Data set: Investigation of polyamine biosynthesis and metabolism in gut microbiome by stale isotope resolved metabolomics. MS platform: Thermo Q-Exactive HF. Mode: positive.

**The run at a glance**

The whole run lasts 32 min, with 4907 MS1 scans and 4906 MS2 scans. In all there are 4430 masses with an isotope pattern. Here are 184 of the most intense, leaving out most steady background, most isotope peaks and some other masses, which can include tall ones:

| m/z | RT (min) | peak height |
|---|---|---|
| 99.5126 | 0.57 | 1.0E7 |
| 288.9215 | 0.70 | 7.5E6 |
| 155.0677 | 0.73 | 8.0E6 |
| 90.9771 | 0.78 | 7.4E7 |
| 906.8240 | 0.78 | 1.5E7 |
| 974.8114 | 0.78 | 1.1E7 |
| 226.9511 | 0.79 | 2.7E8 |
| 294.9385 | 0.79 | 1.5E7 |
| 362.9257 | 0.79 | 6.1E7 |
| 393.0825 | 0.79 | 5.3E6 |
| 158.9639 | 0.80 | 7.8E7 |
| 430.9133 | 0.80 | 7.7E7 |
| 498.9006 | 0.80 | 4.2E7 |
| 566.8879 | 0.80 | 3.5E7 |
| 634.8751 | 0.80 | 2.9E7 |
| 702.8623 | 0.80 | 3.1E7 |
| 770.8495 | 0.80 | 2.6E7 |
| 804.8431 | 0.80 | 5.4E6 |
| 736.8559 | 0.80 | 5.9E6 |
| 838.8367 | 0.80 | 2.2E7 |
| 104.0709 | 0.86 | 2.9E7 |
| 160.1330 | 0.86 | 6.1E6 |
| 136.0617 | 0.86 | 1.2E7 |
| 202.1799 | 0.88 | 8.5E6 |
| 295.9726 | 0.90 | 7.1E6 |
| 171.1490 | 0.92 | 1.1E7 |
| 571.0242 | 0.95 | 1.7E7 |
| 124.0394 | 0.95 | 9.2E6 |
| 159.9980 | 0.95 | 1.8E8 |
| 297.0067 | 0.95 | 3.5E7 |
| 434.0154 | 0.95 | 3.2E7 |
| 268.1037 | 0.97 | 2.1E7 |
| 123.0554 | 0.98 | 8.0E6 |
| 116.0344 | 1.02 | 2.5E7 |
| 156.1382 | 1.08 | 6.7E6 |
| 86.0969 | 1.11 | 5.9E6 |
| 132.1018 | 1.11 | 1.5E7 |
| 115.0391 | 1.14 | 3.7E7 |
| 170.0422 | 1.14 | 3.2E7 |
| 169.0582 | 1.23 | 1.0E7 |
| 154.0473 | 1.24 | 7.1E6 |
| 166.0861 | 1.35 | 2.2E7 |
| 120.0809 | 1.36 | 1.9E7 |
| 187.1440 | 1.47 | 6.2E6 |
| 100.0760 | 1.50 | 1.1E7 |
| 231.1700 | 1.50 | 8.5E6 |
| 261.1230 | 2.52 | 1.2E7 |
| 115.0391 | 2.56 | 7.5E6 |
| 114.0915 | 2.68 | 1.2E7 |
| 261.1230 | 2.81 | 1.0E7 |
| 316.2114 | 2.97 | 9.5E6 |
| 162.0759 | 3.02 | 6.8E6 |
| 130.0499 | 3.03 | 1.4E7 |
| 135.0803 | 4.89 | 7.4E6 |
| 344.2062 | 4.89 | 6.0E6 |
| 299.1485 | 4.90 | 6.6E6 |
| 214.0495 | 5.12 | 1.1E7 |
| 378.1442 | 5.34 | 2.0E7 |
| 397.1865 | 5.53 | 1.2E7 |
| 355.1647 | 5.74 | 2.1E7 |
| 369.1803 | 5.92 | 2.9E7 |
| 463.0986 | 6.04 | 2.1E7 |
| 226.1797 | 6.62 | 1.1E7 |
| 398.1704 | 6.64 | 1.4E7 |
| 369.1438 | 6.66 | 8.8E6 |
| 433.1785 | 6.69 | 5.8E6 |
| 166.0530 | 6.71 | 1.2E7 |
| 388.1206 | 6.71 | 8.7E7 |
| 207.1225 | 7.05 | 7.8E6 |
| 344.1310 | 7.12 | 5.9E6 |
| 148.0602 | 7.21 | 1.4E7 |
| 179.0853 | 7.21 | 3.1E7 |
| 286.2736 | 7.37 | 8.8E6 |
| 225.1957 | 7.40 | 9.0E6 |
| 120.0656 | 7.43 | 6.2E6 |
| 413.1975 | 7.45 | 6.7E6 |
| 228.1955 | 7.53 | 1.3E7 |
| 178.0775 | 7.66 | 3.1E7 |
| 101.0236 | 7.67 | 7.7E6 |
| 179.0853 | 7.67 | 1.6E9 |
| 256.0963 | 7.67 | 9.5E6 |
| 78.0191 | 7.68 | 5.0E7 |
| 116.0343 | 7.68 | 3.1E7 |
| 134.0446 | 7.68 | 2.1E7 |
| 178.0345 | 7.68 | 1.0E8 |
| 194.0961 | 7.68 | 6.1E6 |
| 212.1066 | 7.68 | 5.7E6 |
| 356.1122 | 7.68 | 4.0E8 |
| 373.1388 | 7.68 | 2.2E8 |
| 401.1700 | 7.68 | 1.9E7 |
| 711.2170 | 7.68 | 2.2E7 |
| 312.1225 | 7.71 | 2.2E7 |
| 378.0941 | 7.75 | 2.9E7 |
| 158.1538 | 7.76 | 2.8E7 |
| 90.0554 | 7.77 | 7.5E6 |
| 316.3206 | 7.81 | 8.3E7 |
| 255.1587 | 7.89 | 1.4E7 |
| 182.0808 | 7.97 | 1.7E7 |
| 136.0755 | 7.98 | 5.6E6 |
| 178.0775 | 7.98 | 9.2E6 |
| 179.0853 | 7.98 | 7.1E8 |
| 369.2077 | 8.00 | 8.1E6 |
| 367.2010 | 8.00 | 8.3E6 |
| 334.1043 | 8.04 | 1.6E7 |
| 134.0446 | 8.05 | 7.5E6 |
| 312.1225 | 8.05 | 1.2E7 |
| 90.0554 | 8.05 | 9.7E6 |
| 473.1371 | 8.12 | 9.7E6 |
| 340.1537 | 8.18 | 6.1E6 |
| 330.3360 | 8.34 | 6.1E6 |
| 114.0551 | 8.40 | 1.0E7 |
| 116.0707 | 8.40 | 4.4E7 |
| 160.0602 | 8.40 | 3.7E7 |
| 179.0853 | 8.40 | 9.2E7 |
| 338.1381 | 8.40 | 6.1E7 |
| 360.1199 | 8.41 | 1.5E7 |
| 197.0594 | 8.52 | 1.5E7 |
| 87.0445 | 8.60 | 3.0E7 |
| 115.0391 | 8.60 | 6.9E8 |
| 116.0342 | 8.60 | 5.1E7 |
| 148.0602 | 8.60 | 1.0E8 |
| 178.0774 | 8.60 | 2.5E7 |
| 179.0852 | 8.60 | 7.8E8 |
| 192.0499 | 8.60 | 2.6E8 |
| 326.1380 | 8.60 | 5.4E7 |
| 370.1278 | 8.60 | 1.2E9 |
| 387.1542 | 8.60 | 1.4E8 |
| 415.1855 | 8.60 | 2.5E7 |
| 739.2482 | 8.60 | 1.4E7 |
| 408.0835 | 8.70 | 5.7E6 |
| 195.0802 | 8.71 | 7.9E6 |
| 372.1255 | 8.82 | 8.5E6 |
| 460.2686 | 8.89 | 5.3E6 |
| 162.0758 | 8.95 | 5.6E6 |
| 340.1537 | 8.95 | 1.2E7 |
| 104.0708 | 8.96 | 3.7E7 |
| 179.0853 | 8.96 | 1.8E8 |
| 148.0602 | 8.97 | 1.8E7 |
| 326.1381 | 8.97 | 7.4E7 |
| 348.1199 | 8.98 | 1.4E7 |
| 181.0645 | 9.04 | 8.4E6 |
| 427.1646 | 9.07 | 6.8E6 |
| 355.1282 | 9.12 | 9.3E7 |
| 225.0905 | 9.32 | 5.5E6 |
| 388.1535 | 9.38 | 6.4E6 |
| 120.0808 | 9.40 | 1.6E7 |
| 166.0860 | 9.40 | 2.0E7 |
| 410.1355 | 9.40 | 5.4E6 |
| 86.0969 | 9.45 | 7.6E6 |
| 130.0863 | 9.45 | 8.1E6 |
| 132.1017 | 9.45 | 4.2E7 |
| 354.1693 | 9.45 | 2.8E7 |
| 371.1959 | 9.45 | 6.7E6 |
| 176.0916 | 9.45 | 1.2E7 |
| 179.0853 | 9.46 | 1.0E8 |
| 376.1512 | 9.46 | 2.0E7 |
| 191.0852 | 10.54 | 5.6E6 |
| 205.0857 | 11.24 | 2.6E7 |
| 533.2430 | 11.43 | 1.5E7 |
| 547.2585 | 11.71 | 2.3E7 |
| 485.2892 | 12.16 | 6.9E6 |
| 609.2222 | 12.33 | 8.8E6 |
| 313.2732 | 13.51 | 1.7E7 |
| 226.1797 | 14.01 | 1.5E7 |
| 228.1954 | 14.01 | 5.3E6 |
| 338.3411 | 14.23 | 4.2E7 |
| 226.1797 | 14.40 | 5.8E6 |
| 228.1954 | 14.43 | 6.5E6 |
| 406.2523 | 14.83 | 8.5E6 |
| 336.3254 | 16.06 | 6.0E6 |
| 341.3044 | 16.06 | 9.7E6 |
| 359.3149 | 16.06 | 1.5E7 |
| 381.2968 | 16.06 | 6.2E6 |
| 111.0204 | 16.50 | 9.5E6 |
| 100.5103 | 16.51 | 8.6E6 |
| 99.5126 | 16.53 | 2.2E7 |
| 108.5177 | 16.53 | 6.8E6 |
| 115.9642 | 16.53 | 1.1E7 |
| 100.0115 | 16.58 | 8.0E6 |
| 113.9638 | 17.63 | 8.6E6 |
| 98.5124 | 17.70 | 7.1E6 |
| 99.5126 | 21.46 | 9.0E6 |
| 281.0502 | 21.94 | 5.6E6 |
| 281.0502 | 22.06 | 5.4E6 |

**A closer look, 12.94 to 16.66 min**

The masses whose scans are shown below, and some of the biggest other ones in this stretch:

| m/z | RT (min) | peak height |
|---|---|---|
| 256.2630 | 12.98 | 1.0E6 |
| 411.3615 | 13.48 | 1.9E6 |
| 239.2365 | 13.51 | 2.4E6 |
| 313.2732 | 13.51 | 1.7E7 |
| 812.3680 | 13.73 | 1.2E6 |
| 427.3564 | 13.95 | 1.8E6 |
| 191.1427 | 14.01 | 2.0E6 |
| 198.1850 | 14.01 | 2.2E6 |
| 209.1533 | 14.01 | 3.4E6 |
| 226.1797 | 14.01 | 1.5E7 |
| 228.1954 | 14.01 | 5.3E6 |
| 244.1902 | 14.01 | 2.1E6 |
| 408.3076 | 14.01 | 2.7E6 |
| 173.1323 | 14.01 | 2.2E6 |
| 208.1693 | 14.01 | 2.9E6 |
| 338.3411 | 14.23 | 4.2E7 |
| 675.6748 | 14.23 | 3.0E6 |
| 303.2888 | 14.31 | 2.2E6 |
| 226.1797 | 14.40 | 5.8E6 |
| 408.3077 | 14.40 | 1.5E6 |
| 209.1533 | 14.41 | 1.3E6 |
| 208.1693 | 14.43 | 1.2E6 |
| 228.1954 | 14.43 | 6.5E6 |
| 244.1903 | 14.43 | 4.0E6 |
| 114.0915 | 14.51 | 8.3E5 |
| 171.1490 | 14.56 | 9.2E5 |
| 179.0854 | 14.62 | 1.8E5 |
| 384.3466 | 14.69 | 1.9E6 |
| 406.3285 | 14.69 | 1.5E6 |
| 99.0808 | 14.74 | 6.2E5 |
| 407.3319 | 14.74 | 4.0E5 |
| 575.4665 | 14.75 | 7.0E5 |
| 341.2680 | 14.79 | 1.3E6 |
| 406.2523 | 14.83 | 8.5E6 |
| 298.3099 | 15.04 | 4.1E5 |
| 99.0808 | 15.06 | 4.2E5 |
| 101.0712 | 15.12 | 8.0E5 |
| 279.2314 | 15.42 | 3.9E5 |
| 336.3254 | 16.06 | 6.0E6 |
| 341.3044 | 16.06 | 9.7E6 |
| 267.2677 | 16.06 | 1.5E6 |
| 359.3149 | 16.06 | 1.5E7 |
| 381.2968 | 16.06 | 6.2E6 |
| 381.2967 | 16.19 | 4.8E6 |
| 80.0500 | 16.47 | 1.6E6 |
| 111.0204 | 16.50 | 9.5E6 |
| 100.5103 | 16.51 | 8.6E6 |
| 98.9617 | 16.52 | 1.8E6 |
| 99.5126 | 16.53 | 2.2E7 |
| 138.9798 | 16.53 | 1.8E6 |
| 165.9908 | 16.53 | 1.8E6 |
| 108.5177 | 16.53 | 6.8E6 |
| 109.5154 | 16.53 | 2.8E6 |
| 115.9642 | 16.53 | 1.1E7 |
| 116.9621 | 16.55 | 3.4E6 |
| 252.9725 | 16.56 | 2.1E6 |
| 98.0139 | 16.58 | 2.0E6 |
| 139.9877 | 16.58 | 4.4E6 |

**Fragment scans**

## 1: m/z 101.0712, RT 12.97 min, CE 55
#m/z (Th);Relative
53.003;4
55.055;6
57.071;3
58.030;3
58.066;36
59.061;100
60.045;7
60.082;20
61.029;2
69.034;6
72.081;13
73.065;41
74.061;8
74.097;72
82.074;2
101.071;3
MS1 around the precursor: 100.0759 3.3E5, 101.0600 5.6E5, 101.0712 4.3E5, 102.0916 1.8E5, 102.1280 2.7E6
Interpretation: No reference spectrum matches. No formula scored well. Neutral losses: C2H2O to 59.061, HNCO to 58.066. The spectrum may be mixed.

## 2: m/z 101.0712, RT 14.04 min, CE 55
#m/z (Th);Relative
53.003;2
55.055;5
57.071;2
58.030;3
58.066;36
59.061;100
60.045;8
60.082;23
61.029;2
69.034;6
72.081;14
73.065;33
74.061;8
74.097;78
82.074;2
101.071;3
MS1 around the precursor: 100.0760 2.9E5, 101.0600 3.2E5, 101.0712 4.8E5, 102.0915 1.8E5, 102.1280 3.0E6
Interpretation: Ion formula probably C4H9N2O+. This spectrum alone may not be enough to confirm it.

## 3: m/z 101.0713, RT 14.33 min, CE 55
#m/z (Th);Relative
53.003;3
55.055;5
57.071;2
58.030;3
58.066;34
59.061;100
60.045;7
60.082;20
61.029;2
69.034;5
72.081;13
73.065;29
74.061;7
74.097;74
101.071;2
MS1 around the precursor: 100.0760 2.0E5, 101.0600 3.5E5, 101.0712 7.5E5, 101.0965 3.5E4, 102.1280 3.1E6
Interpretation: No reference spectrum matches. No formula scored well. Neutral losses: C2H2O to 59.061, HNCO to 58.066.

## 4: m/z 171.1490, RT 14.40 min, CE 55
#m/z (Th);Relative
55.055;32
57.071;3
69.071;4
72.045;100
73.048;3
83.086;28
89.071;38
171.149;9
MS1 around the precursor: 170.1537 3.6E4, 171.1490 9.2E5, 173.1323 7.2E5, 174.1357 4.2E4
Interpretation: C9H19N2O+; most likely C9H18N2O as [M+H]+. No structure assigned.
Candidates for C9H18N2O [M+H]+, with the chance of each: 0.27 3-Cyclohexyl-1,1-dimethylurea, CN(C)C(=O)NC1CCCCC1 | 0.73 not listed
Peaks: 55.055: C4H7+ loss of C5H12N2O | 72.045: C3H6NO+ loss of C6H13N | 83.086: C6H11+ loss of C3H8N2O | 89.071: C3H9N2O+ loss of C6H10 | 171.149: C9H19N2O+ precursor

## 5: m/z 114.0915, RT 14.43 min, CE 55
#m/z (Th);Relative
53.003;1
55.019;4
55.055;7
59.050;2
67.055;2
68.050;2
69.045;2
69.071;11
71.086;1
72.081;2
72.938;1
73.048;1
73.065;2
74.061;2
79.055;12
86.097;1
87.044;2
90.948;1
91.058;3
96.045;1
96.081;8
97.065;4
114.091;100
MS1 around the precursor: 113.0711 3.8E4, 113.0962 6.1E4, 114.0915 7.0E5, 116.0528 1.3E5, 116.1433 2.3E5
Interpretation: [M+H]+ of C6H11NO; best candidate, uncertain: Caprolactam, OC1=NCCCCC1.
Candidates for C6H11NO [M+H]+, with the chance of each: 0.70 Caprolactam, OC1=NCCCCC1 | 0.07 Cyclohexanone oxime, ON=C1CCCCC1 | 0.23 not listed
Peaks: 53.003: C3HO+ | 55.019: C3H3O+ loss of C3H9N | 55.055: C4H7+ loss of C2H5NO | 59.050: C3H7O+ loss of C3H5N | 67.055: C5H7+ loss of CH5NO | 68.050: C4H6N+ loss of C2H6O | 69.071: C5H9+ loss of CH3NO | 71.086: C5H11+ loss of HNCO | 72.081: C4H10N+ loss of C2H2O | 73.065: C4H9O+ loss of C2H3N | 74.061: C3H8NO+ loss of C3H4 | 79.055: C6H7+ loss of H2O + NH3 | 86.097: C5H12N+ loss of CO | 96.081: C6H10N+ loss of H2O | 97.065: C6H9O+ loss of NH3 | 114.091: C6H12NO+ precursor

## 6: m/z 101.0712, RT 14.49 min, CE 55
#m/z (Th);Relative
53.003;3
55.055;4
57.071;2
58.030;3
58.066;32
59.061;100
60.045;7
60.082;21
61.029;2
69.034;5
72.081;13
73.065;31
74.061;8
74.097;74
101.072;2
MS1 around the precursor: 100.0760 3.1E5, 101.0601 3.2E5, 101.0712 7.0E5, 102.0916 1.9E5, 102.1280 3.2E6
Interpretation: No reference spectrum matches. No formula scored well. Neutral losses: C2H2O to 59.061, HNCO to 58.066.

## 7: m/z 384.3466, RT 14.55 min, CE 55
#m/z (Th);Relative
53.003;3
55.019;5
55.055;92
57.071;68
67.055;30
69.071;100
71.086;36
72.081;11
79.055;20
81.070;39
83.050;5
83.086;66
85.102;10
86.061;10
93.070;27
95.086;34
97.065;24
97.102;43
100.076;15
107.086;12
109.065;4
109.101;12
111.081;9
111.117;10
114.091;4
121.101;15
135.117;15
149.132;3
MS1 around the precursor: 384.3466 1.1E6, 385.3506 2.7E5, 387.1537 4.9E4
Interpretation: C23H46NO3+; most likely C23H45NO3 as [M+H]+. No structure assigned.
Peaks: 55.019: C3H3O+ | 55.055: C4H7+ | 57.071: C4H9+ | 67.055: C5H7+ | 69.071: C5H9+ | 71.086: C5H11+ | 72.081: C4H10N+ | 79.055: C6H7+ | 81.070: C6H9+ | 83.050: C5H7O+ | 83.086: C6H11+ | 85.102: C6H13+ | 86.061: C4H8NO+ | 93.070: C7H9+ | 95.086: C7H11+ | 97.065: C6H9O+ | 97.102: C7H13+ | 100.076: C5H10NO+ | 107.086: C8H11+ | 109.101: C8H13+ | 111.081: C7H11O+ | 111.117: C8H15+ | 114.091: C6H12NO+ | 121.101: C9H13+ | 135.117: C10H15+

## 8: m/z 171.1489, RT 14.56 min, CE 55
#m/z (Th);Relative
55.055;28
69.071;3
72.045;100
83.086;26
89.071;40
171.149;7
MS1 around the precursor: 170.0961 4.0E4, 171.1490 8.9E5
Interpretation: C9H19N2O+; most likely C9H18N2O as [M+H]+. No structure assigned.
Candidates for C9H18N2O [M+H]+, with the chance of each: 0.28 3-Cyclohexyl-1,1-dimethylurea, CN(C)C(=O)NC1CCCCC1 | 0.72 not listed
Peaks: 55.055: C4H7+ loss of C5H12N2O | 72.045: C3H6NO+ loss of C6H13N | 83.086: C6H11+ loss of C3H8N2O | 89.071: C3H9N2O+ loss of C6H10 | 171.149: C9H19N2O+ precursor

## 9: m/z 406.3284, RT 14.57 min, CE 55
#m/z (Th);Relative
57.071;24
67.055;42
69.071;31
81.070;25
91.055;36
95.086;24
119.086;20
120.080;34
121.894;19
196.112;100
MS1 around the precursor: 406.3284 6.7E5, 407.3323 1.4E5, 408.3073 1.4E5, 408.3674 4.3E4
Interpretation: Elutes with scan 7, and together they fit one molecule, C23H45NO3, as [M+H]+ there and [M+Na]+ here. That would make the ion C23H45NNaO3+.
Peaks: 57.071: C4H9+ | 67.055: C5H7+ | 69.071: C5H9+ | 81.070: C6H9+ | 91.055: C7H7+ | 95.086: C7H11+ | 119.086: C9H11+ | 120.080: C8H10N+

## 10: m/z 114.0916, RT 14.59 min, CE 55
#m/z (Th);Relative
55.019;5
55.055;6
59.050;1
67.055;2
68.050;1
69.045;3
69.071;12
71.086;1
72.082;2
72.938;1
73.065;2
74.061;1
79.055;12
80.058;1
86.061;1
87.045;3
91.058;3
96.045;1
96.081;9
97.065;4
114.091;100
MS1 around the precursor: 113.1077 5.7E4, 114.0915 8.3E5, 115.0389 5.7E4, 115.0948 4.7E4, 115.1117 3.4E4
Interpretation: [M+H]+ of C6H11NO; best candidate, uncertain: Caprolactam, OC1=NCCCCC1.
Candidates for C6H11NO [M+H]+, with the chance of each: 0.70 Caprolactam, OC1=NCCCCC1 | 0.07 Cyclohexanone oxime, ON=C1CCCCC1 | 0.23 not listed
Peaks: 55.019: C3H3O+ loss of C3H9N | 55.055: C4H7+ loss of C2H5NO | 59.050: C3H7O+ loss of C3H5N | 67.055: C5H7+ loss of CH5NO | 68.050: C4H6N+ loss of C2H6O | 69.071: C5H9+ loss of CH3NO | 71.086: C5H11+ loss of HNCO | 72.082: C4H10N+ loss of C2H2O | 73.065: C4H9O+ loss of C2H3N | 74.061: C3H8NO+ loss of C3H4 | 79.055: C6H7+ loss of H2O + NH3 | 86.061: C4H8NO+ loss of C2H4 | 96.081: C6H10N+ loss of H2O | 97.065: C6H9O+ loss of NH3 | 114.091: C6H12NO+ precursor

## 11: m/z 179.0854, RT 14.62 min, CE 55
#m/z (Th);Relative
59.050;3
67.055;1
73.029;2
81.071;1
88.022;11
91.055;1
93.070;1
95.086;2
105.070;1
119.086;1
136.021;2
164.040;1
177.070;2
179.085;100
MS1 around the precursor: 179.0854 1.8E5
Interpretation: Ion formula probably C14H11+.

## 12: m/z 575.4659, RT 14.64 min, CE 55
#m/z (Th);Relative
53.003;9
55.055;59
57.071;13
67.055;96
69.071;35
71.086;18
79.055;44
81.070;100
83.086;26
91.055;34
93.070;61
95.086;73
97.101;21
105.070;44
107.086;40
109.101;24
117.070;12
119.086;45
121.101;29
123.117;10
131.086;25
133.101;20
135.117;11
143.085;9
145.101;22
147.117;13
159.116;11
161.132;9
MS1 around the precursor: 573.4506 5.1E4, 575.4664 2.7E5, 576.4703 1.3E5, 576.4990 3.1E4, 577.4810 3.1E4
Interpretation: Ion formula probably C36H63O5+.
Peaks: 53.003: C3HO+ | 55.055: C4H7+ | 57.071: C4H9+ | 67.055: C5H7+ | 69.071: C5H9+ | 71.086: C5H11+ | 79.055: C6H7+ | 81.070: C6H9+ | 83.086: C6H11+ | 91.055: C7H7+ | 93.070: C7H9+ | 95.086: C7H11+ | 97.101: C7H13+ | 105.070: C8H9+ | 107.086: C8H11+ | 109.101: C8H13+ | 117.070: C9H9+ | 119.086: C9H11+ | 121.101: C9H13+ | 123.117: C9H15+ | 131.086: C10H11+ | 133.101: C10H13+ | 135.117: C10H15+ | 143.085: C11H11+ | 145.101: C11H13+ | 147.117: C11H15+ | 159.116: C12H15+ | 161.132: C12H17+

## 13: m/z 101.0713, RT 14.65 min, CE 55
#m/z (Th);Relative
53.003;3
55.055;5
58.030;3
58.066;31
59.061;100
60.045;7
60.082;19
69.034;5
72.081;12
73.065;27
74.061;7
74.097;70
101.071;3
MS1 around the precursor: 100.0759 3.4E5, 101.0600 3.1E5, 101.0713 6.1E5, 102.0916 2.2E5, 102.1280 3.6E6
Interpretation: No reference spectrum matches. No formula scored well. Neutral losses: C2H2O to 59.061, HNCO to 58.066.

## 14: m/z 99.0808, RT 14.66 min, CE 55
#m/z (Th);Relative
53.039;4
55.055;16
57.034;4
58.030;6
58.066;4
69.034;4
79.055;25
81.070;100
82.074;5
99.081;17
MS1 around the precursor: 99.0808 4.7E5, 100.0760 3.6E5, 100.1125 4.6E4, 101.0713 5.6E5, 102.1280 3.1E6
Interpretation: C6H11O+; most likely C6H10O as [M+H]+. No structure assigned.
Candidates for C6H10O [M+H]+, with the chance of each: 0.25 Cyclohexanone, O=C1CCCCC1 | 0.08 3-methylcyclopentanone, CC1CCC(=O)C1 | 0.07 4-hexen-3-one, CC=CC(=O)CC | 0.60 not listed
Peaks: 55.055: C4H7+ loss of C2H4O | 57.034: C3H5O+ loss of C3H6 | 81.070: C6H9+ loss of H2O | 99.081: C6H11O+ precursor

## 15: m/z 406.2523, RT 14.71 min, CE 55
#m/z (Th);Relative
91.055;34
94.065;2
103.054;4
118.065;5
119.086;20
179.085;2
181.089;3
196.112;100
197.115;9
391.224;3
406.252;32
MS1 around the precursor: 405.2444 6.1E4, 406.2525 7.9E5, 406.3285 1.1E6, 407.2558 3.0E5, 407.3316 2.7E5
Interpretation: [M+H]+ of C30H31N, probably diAMS, CC(C)(c1ccccc1)c1ccc(Nc2ccc(C(C)(C)c3ccccc3)cc2)cc1. The spectrum may be mixed.
Candidates for C30H31N [M+H]+, with the chance of each: 0.83 diAMS, CC(C)(c1ccccc1)c1ccc(Nc2ccc(C(C)(C)c3ccccc3)cc2)cc1 | 0.17 not listed
Peaks: 91.055: C7H7+ | 103.054: C8H7+ | 118.065: C8H8N+ | 119.086: C9H11+ | 196.112: C14H14N+ | 406.252: C30H32N+ precursor

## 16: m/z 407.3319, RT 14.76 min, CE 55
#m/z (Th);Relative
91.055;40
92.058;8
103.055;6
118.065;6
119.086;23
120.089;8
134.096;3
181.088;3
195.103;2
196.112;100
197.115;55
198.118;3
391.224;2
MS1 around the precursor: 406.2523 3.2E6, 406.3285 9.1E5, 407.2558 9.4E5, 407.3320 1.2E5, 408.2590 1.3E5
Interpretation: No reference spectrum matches. No formula scored well. Fragments with one fitting formula: 119.086 C9H11+, 118.065 C8H8N+, 103.055 C8H7+, 91.055 C7H7+. The spectrum may be mixed.

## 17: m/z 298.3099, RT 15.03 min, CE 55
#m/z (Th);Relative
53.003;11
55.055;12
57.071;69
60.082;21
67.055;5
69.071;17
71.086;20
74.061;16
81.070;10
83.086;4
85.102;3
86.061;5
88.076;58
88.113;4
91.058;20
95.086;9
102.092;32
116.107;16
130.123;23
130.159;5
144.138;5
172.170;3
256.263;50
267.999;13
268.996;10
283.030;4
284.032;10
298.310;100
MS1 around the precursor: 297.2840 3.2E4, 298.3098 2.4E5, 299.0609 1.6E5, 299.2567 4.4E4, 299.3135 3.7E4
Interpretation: [M+H]+ of C19H39NO; a weak lead is N-octylundecanamide, CCCCCCCCCCC(=O)NCCCCCCCC or something close to it. Class: Fatty Acyls.
Peaks: 55.055: C4H7+ | 57.071: C4H9+ | 60.082: C3H10N+ | 67.055: C5H7+ | 69.071: C5H9+ | 71.086: C5H11+ | 74.061: C3H8NO+ | 81.070: C6H9+ | 83.086: C6H11+ | 85.102: C6H13+ | 86.061: C4H8NO+ | 88.076: C4H10NO+ | 88.113: C5H14N+ | 95.086: C7H11+ | 102.092: C5H12NO+ loss of C14H28 | 116.107: C6H14NO+ loss of C13H26 | 130.123: C7H16NO+ loss of C12H24 | 130.159: C8H20N+ loss of C11H20O | 144.138: C8H18NO+ loss of C11H22 | 172.170: C10H22NO+ loss of C9H18 | 298.310: C19H40NO+ precursor

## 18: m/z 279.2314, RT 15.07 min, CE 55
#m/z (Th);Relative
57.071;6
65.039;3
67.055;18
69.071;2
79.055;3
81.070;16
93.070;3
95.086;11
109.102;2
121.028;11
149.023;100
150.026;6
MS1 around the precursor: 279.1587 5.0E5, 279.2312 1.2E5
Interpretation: Composition C18H31O2+; not identified further. Some main peaks are unassigned, so the spectrum may be mixed. The spectrum may be mixed.

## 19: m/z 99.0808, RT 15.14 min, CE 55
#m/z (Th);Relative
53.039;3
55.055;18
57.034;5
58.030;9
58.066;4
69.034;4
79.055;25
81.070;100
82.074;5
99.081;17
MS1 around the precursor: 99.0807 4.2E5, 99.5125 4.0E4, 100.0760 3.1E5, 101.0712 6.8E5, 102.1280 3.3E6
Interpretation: C6H11O+; most likely C6H10O as [M+H]+. No structure assigned.
Candidates for C6H10O [M+H]+, with the chance of each: 0.25 Cyclohexanone, O=C1CCCCC1 | 0.08 3-methylcyclopentanone, CC1CCC(=O)C1 | 0.07 4-hexen-3-one, CC=CC(=O)CC | 0.60 not listed
Peaks: 55.055: C4H7+ loss of C2H4O | 57.034: C3H5O+ loss of C3H6 | 69.034: C4H5O+ loss of C2H6 | 81.070: C6H9+ loss of H2O | 99.081: C6H11O+ precursor

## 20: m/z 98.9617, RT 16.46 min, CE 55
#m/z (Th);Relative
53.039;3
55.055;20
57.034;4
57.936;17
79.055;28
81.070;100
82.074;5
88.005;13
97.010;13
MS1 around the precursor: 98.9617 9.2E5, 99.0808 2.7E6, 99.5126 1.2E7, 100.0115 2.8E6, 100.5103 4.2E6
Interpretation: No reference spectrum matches. No formula scored well. The spectrum may be mixed.

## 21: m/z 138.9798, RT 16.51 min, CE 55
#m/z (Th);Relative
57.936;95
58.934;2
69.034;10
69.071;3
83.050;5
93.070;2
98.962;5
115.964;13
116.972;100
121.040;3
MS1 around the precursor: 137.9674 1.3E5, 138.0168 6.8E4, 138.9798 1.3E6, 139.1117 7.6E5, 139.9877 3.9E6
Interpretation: Likely inorganic or metal-containing ion.

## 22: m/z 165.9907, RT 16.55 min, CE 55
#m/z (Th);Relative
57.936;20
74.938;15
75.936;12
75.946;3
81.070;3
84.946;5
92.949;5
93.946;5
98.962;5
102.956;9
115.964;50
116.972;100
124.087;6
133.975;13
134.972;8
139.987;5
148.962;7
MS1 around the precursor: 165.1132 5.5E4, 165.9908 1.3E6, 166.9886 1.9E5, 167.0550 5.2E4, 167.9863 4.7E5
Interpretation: Likely inorganic or metal-containing ion.

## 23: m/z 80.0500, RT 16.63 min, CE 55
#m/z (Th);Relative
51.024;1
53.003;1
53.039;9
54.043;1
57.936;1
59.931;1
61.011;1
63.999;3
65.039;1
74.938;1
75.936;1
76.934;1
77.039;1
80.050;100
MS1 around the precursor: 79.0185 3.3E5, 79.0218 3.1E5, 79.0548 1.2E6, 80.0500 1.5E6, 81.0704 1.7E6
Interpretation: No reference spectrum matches. No formula scored well. Neutral losses: HCN to 53.039.

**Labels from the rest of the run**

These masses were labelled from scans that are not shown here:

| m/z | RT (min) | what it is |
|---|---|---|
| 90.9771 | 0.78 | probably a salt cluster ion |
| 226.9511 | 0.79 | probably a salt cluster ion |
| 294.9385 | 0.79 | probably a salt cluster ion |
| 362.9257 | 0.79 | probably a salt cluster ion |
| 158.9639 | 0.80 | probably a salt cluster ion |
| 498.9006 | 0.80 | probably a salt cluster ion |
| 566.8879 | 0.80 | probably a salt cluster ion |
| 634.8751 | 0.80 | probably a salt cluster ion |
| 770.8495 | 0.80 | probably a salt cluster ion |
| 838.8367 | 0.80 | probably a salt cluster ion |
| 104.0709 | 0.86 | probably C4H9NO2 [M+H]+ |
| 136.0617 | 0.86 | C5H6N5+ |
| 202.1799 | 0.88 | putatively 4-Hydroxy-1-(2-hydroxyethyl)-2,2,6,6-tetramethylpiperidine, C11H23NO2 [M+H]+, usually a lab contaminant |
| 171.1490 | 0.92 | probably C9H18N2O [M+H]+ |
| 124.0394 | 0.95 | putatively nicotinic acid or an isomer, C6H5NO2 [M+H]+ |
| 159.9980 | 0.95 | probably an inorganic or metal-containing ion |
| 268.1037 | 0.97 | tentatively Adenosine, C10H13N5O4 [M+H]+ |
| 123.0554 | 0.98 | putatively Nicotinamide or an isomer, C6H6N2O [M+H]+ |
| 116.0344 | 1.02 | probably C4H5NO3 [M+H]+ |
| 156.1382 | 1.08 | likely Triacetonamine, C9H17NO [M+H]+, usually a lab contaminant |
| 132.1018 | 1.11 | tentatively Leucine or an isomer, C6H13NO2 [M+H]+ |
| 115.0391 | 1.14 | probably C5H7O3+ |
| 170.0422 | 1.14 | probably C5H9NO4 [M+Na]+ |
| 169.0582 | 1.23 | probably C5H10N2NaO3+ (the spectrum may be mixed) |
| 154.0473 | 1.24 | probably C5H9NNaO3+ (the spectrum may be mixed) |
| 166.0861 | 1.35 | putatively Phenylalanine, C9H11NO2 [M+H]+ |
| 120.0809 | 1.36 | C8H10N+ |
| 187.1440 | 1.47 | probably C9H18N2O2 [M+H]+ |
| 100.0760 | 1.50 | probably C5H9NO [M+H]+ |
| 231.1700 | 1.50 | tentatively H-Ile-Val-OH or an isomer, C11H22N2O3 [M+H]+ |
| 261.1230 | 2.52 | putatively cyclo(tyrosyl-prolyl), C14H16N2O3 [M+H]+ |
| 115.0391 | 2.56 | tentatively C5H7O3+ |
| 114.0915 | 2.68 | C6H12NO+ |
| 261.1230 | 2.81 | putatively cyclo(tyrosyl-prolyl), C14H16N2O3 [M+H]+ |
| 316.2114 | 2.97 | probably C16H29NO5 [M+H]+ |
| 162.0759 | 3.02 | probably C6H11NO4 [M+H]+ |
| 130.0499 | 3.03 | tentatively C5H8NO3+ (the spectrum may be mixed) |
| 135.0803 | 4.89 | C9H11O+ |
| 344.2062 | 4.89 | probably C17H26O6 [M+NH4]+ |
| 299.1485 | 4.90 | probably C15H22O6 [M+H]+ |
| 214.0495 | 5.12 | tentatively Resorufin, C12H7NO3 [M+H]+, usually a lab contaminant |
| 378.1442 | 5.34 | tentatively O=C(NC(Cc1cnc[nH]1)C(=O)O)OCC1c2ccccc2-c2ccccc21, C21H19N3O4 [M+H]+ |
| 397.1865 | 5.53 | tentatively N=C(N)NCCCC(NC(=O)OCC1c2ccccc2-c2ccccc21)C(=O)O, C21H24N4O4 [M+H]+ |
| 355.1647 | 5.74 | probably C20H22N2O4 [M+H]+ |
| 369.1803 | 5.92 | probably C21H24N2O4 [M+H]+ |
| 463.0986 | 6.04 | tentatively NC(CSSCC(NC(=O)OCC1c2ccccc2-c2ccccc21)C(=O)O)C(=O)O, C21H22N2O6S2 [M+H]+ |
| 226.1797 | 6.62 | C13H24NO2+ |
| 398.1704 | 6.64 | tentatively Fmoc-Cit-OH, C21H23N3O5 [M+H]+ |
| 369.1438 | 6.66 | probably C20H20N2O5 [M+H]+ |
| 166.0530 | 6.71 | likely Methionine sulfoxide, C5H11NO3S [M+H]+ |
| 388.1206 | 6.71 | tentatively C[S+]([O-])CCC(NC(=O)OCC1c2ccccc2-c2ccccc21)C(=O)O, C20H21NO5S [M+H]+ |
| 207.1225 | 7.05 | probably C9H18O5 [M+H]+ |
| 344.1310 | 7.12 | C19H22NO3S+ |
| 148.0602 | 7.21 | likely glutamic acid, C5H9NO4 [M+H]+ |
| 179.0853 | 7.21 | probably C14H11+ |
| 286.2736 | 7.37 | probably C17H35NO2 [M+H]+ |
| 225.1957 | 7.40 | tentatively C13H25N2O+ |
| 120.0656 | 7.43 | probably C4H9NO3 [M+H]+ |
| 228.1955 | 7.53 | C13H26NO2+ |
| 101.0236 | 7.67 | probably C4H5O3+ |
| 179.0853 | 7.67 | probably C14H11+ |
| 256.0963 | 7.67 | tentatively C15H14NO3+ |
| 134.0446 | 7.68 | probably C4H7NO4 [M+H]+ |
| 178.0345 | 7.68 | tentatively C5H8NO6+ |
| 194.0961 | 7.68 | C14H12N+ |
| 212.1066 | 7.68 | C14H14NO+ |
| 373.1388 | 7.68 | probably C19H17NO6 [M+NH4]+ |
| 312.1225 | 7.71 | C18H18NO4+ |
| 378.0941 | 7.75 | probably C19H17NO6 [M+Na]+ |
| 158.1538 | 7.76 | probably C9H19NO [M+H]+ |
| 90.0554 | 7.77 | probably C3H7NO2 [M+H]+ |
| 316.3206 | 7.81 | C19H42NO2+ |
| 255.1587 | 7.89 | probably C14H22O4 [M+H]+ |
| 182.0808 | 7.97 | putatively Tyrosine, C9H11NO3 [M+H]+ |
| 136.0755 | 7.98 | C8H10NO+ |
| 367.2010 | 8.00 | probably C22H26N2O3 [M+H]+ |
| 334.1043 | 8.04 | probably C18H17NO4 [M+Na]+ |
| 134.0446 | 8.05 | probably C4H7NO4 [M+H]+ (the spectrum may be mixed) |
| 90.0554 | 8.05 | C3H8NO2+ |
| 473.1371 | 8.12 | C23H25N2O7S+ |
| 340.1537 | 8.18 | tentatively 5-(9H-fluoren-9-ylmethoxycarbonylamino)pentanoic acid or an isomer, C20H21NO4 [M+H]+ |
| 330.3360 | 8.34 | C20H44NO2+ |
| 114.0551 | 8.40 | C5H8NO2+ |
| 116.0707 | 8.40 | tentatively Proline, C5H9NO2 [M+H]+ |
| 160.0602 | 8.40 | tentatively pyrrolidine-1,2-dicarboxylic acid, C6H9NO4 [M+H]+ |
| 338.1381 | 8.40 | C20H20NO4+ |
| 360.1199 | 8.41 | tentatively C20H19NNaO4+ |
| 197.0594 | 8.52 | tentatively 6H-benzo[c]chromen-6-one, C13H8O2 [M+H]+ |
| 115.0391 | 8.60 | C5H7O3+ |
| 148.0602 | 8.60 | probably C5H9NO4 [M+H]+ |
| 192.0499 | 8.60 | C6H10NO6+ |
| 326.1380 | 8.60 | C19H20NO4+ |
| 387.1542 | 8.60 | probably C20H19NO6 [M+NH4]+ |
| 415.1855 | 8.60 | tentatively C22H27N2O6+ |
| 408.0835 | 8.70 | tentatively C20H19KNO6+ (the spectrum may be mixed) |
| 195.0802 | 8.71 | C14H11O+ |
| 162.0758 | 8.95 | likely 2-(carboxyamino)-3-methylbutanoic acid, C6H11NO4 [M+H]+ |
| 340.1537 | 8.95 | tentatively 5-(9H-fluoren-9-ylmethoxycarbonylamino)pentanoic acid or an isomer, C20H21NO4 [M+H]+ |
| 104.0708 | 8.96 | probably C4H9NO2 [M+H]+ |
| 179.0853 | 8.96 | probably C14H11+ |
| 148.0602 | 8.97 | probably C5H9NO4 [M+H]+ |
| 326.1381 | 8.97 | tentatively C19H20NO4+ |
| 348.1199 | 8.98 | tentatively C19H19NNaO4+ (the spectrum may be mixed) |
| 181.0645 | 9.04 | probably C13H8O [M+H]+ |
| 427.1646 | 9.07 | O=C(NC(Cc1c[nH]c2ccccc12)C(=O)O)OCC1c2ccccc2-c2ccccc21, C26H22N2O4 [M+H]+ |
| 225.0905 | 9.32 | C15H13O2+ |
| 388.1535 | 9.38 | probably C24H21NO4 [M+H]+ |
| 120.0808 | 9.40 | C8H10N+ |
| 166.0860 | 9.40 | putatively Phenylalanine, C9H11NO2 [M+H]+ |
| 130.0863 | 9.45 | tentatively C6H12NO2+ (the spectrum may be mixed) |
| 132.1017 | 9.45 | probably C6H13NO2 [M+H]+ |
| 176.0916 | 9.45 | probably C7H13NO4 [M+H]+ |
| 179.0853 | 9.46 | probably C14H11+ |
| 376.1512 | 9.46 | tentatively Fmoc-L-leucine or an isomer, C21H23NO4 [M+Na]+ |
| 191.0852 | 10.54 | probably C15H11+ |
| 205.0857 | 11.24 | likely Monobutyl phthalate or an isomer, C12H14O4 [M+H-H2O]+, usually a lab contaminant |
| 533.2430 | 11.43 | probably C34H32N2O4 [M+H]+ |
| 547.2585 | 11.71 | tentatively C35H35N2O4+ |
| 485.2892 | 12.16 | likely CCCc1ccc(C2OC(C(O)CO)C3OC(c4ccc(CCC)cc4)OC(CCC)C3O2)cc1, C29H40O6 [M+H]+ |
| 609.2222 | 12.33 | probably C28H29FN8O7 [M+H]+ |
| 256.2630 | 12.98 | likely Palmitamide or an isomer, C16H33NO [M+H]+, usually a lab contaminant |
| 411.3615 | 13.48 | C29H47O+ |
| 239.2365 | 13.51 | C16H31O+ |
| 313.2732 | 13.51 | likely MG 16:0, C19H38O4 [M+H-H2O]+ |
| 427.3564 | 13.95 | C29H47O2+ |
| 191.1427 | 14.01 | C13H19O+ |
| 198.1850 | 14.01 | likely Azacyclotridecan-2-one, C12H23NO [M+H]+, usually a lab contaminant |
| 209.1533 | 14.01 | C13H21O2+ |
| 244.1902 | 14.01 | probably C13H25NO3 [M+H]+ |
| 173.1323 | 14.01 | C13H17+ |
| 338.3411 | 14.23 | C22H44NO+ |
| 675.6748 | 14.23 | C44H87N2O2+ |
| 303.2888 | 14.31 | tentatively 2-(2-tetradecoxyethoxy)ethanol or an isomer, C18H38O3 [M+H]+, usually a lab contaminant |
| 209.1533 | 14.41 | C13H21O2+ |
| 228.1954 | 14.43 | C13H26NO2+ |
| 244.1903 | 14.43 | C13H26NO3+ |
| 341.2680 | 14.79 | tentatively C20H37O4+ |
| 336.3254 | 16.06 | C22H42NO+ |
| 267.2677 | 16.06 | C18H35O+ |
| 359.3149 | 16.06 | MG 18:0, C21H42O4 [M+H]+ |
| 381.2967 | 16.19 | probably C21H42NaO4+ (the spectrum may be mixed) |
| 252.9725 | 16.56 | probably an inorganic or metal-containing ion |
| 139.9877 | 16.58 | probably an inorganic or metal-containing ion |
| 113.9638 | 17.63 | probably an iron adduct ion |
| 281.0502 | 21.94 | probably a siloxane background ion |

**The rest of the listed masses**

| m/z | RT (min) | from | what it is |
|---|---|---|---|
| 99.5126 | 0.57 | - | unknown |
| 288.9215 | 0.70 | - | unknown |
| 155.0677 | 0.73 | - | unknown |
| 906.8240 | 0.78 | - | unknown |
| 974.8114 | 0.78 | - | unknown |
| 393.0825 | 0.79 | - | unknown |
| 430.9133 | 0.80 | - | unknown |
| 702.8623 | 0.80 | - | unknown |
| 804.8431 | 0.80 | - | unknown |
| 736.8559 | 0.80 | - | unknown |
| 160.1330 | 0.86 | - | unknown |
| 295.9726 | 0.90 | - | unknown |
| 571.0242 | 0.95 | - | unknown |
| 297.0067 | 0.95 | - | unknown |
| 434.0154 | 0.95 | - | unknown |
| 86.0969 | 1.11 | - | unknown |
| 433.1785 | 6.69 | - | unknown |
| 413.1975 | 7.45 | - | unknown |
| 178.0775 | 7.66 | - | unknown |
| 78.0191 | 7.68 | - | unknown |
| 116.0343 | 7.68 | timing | probably [M+H-H2O]+ of the molecule that gives 134.0446 (C4H7NO4) |
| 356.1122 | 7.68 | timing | probably [M+H]+ of the molecule that gives 373.1388 (C19H17NO6) |
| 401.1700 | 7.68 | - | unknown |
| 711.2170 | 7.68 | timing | probably [2M+H]+ of the molecule that gives 373.1388 (C19H17NO6) |
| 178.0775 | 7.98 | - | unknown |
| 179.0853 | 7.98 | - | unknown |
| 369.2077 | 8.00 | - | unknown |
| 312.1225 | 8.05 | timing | probably [M+H]+ of the molecule that gives 334.1043 (C18H17NO4) |
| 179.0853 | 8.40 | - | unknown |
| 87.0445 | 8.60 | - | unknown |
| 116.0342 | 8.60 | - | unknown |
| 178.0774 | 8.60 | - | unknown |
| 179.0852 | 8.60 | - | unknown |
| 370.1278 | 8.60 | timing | probably [M+H]+ of the molecule that gives 387.1542 (C20H19NO6) |
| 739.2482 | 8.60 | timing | probably [2M+H]+ of the molecule that gives 387.1542 (C20H19NO6) |
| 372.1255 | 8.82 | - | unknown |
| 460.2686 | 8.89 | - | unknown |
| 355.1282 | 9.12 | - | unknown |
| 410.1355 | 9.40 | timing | probably [M+Na]+ of the molecule that gives 388.1535 (C24H21NO4) |
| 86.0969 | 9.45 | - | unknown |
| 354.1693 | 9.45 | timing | probably [M+H]+ of the molecule that gives 376.1512 (tentatively Fmoc-L-leucine or an isomer) |
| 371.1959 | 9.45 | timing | probably [M+NH4]+ of the molecule that gives 376.1512 (tentatively Fmoc-L-leucine or an isomer) |
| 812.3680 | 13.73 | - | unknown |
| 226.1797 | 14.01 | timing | probably [M+H-H2O]+ of the molecule that gives 244.1902 (C13H25NO3) |
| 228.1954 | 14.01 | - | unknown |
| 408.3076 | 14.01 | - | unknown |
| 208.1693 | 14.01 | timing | probably [M+H-2H2O]+ of the molecule that gives 244.1902 (C13H25NO3) |
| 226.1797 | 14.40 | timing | probably [M+H-H2O]+ of the molecule that gives 244.1903 (C13H25NO3) |
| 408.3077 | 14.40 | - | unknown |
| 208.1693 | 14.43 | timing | probably [M+H-2H2O]+ of the molecule that gives 244.1903 (C13H25NO3) |
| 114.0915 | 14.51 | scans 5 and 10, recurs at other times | tentatively Caprolactam, C6H11NO [M+H]+, usually a lab contaminant (perhaps background, or a peak's tail) |
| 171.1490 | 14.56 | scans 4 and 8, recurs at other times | probably C9H18N2O [M+H]+ (perhaps background, or a peak's tail) |
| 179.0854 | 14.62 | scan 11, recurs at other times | tentatively C14H11+ (perhaps background, or a peak's tail) |
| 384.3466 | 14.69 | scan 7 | probably C23H45NO3 [M+H]+ |
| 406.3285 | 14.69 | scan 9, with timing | probably [M+Na]+ of the molecule that gives 384.3466 (C23H45NO3) |
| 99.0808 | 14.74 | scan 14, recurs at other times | probably C6H10O [M+H]+ (perhaps background, or a peak's tail) |
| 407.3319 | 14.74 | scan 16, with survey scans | probably an isotope peak of 406.3285 |
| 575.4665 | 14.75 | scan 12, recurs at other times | tentatively C36H63O5+ (perhaps background, or a peak's tail) |
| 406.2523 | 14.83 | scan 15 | likely diAMS, C30H31N [M+H]+ (the spectrum may be mixed), usually a lab contaminant |
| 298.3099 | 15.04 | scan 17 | tentatively N-octylundecanamide or an isomer, C19H39NO [M+H]+, usually a lab contaminant |
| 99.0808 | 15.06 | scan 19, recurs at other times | probably C6H10O [M+H]+ (perhaps background, or a peak's tail) |
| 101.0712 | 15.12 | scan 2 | tentatively C4H9N2O+ |
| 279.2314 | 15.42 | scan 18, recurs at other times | probably C18H31O2+ (the spectrum may be mixed) (perhaps background, or a peak's tail) |
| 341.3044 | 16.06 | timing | probably [M+H-H2O]+ of the molecule that gives 359.3149 (MG 18:0) |
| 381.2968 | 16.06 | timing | probably [M+Na]+ of the molecule that gives 359.3149 (MG 18:0) |
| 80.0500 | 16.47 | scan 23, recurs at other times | unknown (perhaps background, or a peak's tail) |
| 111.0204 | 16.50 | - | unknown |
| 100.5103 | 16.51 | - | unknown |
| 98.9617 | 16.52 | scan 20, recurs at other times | unknown (perhaps background, or a peak's tail) |
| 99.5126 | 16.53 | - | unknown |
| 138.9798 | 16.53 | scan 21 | probably an inorganic or metal-containing ion |
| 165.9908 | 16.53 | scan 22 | probably an inorganic or metal-containing ion |
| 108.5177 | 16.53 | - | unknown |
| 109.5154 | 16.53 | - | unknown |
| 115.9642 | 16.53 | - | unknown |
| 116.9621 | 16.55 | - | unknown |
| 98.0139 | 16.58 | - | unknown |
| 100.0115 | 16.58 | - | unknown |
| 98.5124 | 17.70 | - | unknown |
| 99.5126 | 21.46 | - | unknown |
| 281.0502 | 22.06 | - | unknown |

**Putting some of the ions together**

- At 7.68 min, 3 masses probably come from one molecule, C19H17NO6: 373.1388 [M+NH4]+, 356.1122 [M+H]+ and 711.2170 [2M+H]+.
- At 7.68 min, 2 masses probably come from one molecule, C4H7NO4: 134.0446 [M+H]+ and 116.0343 [M+H-H2O]+.
- At 8.04 min, 2 masses probably come from one molecule, C18H17NO4: 334.1043 [M+Na]+ and 312.1225 [M+H]+.
- At 8.60 min, 3 masses probably come from one molecule, C20H19NO6: 387.1542 [M+NH4]+, 370.1278 [M+H]+ and 739.2482 [2M+H]+.
- At 9.38 min, 2 masses probably come from one molecule, C24H21NO4: 388.1535 [M+H]+ and 410.1355 [M+Na]+.
- At 9.46 min, 3 masses probably come from one molecule, tentatively Fmoc-L-leucine or an isomer (C21H23NO4): 376.1512 [M+Na]+, 354.1693 [M+H]+ and 371.1959 [M+NH4]+.
- At 14.01 min, 3 masses probably come from one molecule, C13H25NO3: 244.1902 [M+H]+, 226.1797 [M+H-H2O]+ and 208.1693 [M+H-2H2O]+.
- At 14.43 min, 3 masses probably come from one molecule, C13H25NO3: 244.1903 [M+H]+, 226.1797 [M+H-H2O]+ and 208.1693 [M+H-2H2O]+.
- At 14.69 min, 2 masses probably come from one molecule, C23H45NO3: 384.3466 [M+H]+ and 406.3285 [M+Na]+.
- At 16.06 min, 3 masses probably come from one molecule, MG 18:0 (C21H42O4): 359.3149 [M+H]+, 381.2968 [M+Na]+ and 341.3044 [M+H-H2O]+.